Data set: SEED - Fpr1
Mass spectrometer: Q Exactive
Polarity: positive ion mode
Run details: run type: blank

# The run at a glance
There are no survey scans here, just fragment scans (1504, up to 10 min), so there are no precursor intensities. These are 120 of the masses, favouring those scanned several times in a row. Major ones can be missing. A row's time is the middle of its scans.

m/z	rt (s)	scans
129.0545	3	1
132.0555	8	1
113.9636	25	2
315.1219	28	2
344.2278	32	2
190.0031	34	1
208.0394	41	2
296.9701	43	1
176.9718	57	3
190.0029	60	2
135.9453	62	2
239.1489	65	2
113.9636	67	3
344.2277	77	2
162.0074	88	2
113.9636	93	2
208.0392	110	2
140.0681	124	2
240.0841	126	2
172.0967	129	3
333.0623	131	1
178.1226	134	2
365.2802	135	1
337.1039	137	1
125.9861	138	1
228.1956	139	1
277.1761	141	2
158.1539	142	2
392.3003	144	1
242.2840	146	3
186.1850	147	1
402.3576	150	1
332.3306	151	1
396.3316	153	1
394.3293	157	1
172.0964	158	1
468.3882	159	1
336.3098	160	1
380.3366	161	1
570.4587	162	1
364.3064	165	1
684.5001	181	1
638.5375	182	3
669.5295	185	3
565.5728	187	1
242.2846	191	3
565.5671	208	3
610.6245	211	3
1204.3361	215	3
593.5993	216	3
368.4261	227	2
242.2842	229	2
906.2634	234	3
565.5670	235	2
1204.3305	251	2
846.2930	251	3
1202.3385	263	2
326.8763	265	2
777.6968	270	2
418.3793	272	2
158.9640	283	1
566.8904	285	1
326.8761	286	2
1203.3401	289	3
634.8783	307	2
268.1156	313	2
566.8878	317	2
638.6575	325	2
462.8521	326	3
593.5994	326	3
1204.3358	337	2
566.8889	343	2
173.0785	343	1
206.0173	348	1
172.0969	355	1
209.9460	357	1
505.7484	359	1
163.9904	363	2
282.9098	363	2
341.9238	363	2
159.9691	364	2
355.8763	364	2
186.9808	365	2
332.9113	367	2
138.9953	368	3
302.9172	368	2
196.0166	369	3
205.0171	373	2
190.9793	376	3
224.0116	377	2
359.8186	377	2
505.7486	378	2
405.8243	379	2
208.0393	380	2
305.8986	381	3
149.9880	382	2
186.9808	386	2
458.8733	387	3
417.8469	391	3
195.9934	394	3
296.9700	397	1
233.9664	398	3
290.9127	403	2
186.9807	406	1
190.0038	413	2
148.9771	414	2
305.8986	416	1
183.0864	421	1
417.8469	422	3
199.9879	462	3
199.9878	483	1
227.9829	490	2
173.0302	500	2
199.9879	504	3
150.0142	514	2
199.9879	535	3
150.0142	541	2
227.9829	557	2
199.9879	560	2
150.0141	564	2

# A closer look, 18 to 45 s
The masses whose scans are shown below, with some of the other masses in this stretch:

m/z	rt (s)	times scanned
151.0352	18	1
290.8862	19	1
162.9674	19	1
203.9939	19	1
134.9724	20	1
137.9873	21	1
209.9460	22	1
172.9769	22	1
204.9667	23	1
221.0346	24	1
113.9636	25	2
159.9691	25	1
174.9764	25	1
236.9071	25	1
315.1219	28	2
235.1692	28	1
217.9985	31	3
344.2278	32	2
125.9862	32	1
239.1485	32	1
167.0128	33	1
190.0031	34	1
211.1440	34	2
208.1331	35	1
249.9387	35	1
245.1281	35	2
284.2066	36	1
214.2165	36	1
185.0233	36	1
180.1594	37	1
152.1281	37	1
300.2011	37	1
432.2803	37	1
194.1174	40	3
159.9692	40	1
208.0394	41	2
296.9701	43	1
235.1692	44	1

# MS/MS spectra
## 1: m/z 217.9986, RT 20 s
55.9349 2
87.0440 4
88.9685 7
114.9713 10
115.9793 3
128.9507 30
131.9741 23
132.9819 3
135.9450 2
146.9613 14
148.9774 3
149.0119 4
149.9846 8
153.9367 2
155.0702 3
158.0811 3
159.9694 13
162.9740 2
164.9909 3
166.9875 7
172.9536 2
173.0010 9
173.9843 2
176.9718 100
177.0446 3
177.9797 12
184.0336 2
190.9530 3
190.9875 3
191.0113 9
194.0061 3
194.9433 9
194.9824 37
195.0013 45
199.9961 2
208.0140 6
Likely inorganic or metal-containing ion. A better scan would help confirm this.

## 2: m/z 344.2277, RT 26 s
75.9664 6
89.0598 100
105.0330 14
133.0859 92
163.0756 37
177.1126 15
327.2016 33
Fragment formulas: 133.0859 C6H13O3+, 89.0598 C4H9O2+. [M+NH4]+ of C14H30O8: heptaethylene glycol, OCCOCCOCCOCCOCCOCCOCCO, or an isomer much like it. Class: Organooxygen compounds.
Chance of each structure for C14H30O8 [M+NH4]+:
heptaethylene glycol, OCCOCCOCCOCCOCCOCCOCCO (0.43)
not listed (0.57)

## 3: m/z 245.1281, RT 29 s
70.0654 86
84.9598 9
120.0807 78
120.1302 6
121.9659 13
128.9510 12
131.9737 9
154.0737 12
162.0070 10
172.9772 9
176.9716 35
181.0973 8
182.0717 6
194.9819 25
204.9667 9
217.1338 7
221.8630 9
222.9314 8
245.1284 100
Assigned product ions: 120.0807 C8H10N+, 70.0654 C4H8N+. Tentatively cyclo(L-Phe-D-Pro), O=C1NC(Cc2ccccc2)C(=O)N2CCCC12 or a related isomer (C14H16N2O2, [M+H]+).
Chance of each structure for C14H16N2O2 [M+H]+:
cyclo(L-Phe-D-Pro), O=C1NC(Cc2ccccc2)C(=O)N2CCCC12 (0.39)
not listed (0.61)

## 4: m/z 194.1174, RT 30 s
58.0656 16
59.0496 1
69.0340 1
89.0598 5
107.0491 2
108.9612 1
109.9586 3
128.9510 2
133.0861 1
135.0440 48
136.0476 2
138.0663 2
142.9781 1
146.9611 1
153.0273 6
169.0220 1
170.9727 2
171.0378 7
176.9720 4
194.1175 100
Fragments: 135.0440 C8H7O2+, 58.0656 C3H8N+. Composition C11H16NO2+; not identified further.
Chance of each structure for C11H16NO2 [M]+:
(4-carboxyphenyl)methyl-trimethylazanium, C[N+](C)(C)Cc1ccc(C(=O)O)cc1 (0.33)
not listed (0.67)

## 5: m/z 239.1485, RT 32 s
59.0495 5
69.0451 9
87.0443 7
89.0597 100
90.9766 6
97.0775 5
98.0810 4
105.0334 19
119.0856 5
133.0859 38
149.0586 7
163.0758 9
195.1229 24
Fragment formulas: 195.1229 C8H19O5+, 133.0859 C6H13O3+, 105.0334 C7H5O+, 89.0597 C4H9O2+, 87.0443 C4H7O2+, 59.0495 C3H7O+. [M+H]+ of C10H22O6, probably pentaethylene glycol, OCCOCCOCCOCCOCCO.
Chance of each structure for C10H22O6 [M+H]+:
pentaethylene glycol, OCCOCCOCCOCCOCCO (0.75)
not listed (0.25)

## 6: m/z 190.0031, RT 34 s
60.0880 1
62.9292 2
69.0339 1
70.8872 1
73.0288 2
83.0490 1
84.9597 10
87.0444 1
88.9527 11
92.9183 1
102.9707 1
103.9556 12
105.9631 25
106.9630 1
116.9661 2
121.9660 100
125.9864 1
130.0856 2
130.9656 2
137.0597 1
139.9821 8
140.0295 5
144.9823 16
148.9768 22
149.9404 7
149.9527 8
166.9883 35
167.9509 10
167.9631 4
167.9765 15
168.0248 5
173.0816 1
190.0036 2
Likely inorganic or metal-containing ion.

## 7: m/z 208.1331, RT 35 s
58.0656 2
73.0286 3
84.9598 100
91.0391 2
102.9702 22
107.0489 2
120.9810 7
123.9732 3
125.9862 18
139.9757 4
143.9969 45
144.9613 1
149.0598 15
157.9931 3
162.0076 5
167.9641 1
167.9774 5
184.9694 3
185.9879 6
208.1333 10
Losses from the precursor: C3H9N to 149.0598. Ion formula probably C12H18NO2+. Some main peaks are unassigned, so the spectrum may be mixed.

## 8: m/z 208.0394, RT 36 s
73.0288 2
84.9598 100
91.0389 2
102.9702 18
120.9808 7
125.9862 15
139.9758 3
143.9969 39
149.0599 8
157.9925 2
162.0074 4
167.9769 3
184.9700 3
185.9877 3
Likely calcium adduct ion: CaC7H10N3O2+.

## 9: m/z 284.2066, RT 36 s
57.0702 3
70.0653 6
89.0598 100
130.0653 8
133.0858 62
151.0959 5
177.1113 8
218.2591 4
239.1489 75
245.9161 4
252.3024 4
Losses from the precursor: C2H7N to 239.1489. Assigned product ions: 239.1489 C10H23O6+, 151.0959 C6H15O4+, 133.0858 C6H13O3+, 89.0598 C4H9O2+. [M+NH4]+ of C12H26O6; best candidate, uncertain: 3,6,9,12,15-Pentaoxaheptadecan-1-ol, CCOCCOCCOCCOCCOCCO. Class: Organooxygen compounds.
Chance of each structure for C12H26O6 [M+NH4]+:
3,6,9,12,15-Pentaoxaheptadecan-1-ol, CCOCCOCCOCCOCCOCCO (0.54)
not listed (0.46)

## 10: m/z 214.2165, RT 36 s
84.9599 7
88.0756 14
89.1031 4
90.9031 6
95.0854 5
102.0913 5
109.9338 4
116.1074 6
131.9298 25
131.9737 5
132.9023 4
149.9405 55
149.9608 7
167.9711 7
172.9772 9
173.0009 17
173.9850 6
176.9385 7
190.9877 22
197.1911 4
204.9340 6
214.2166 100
Ion formula probably C13H28NO+. The call may need more than this one scan. Some main peaks are unassigned, so the spectrum may be mixed.

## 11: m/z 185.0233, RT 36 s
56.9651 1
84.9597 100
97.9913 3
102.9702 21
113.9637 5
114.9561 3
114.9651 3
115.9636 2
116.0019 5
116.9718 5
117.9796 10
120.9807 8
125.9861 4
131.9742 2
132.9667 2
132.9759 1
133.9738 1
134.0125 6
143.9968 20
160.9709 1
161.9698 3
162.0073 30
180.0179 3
Likely calcium adduct ion: CaC5H9N2O3+.

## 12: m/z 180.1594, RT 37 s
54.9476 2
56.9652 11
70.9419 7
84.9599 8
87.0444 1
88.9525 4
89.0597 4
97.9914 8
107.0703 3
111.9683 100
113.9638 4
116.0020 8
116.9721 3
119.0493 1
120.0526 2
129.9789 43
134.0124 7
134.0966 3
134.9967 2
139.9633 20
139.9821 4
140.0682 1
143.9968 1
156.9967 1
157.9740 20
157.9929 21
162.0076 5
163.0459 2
Likely inorganic or metal-containing ion.

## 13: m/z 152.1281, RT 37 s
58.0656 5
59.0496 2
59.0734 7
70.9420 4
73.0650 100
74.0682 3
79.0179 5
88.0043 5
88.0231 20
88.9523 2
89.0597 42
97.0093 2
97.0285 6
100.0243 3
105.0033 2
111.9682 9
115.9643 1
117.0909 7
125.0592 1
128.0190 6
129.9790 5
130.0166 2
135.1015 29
Losses from the precursor: NH3 to 135.1015. Fragment formulas: 135.1015 C6H15O3+, 117.0909 C6H13O2+, 89.0597 C4H9O2+, 73.0650 C4H9O+. [M+NH4]+ of C6H14O3, probably 2-(2-Ethoxyethoxy)ethanol, CCOCCOCCO.
Chance of each structure for C6H14O3 [M+NH4]+:
2-(2-Ethoxyethoxy)ethanol, CCOCCOCCO (0.78)
not listed (0.22)

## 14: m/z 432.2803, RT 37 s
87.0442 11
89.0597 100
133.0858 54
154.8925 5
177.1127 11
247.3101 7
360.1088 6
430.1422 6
Fragment formulas: 133.0858 C6H13O3+, 89.0597 C4H9O2+. [M+NH4]+ of C18H38O10, probably Nonaethylene glycol, OCCOCCOCCOCCOCCOCCOCCOCCOCCO. Class: Organooxygen compounds.
Chance of each structure for C18H38O10 [M+NH4]+:
Nonaethylene glycol, OCCOCCOCCOCCOCCOCCOCCOCCOCCO (0.86)
not listed (0.14)

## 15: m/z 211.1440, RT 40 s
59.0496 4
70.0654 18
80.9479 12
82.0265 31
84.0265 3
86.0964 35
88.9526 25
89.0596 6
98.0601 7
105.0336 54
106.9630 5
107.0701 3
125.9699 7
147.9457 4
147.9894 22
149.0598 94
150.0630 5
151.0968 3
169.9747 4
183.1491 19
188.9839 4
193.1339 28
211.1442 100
Losses from the precursor: H2O to 193.1339, CO to 183.1491. Peaks explained: 193.1339 C11H17N2O+, 183.1491 C10H19N2O+, 105.0336 C7H5O+, 98.0601 C5H8NO+, 86.0964 C5H12N+, 70.0654 C4H8N+. Composition C11H19N2O2+; not identified further.

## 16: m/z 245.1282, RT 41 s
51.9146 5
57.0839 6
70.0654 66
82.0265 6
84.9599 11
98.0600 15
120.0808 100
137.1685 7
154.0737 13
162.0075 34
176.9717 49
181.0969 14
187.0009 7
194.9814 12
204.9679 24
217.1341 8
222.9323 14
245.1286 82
Fragment formulas: 120.0808 C8H10N+, 70.0654 C4H8N+. Likely formula C14H16N2O2 ([M+H]+, ion C14H17N2O2+). Class: Carboxylic acids and derivatives.
Chance of each structure:
cyclo(L-Phe-D-Pro), O=C1NC(Cc2ccccc2)C(=O)N2CCCC12 as [M+H]+ (0.29)
Prolylyphenylalanine, O=C(O)C(Cc1ccccc1)NC(=O)C1CCCN1 as [M+H-H2O]+ (0.03)
not listed (0.68)

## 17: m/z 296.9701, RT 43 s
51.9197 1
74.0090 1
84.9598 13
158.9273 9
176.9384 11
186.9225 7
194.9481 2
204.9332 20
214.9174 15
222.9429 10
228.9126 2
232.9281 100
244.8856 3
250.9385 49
Likely inorganic or metal-containing ion.

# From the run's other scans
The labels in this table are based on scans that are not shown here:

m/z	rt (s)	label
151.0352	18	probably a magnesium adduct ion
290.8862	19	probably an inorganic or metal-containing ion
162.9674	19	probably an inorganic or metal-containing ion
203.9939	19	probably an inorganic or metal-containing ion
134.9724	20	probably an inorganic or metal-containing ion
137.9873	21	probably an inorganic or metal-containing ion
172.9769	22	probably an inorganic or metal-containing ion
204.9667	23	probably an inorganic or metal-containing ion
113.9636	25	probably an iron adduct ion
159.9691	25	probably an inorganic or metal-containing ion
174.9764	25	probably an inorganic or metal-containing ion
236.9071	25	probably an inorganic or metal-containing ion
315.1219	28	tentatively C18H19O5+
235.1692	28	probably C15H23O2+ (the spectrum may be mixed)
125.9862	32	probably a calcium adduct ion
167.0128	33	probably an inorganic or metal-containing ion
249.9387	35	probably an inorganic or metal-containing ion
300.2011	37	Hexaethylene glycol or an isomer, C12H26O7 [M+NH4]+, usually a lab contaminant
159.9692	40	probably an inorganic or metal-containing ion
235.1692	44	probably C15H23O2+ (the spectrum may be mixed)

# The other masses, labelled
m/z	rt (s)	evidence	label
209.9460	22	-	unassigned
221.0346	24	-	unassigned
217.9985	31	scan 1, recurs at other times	probably an inorganic or metal-containing ion (perhaps background, or a peak's tail)
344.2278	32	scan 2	heptaethylene glycol or an isomer, C14H30O8 [M+NH4]+, usually a lab contaminant
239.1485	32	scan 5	likely pentaethylene glycol, C10H22O6 [M+H]+, usually a lab contaminant
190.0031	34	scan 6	probably an inorganic or metal-containing ion
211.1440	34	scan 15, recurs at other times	probably C11H19N2O2+ (perhaps background, or a peak's tail)
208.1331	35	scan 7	tentatively C12H18NO2+ (the spectrum may be mixed)
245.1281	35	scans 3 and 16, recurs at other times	tentatively cyclo(L-Phe-D-Pro) or an isomer, C14H16N2O2 [M+H]+ (perhaps background, or a peak's tail)
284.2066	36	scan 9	tentatively 3,6,9,12,15-Pentaoxaheptadecan-1-ol, C12H26O6 [M+NH4]+, usually a lab contaminant
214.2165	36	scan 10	tentatively C13H28NO+ (the spectrum may be mixed)
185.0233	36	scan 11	probably a calcium adduct ion
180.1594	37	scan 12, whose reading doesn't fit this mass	unassigned
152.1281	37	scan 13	likely 2-(2-Ethoxyethoxy)ethanol, C6H14O3 [M+NH4]+, usually a lab contaminant
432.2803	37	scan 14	likely Nonaethylene glycol, C18H38O10 [M+NH4]+, usually a lab contaminant
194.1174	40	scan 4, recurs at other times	C11H16NO2+ (perhaps background, or a peak's tail)
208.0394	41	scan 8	probably a calcium adduct ion
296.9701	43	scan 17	probably an inorganic or metal-containing ion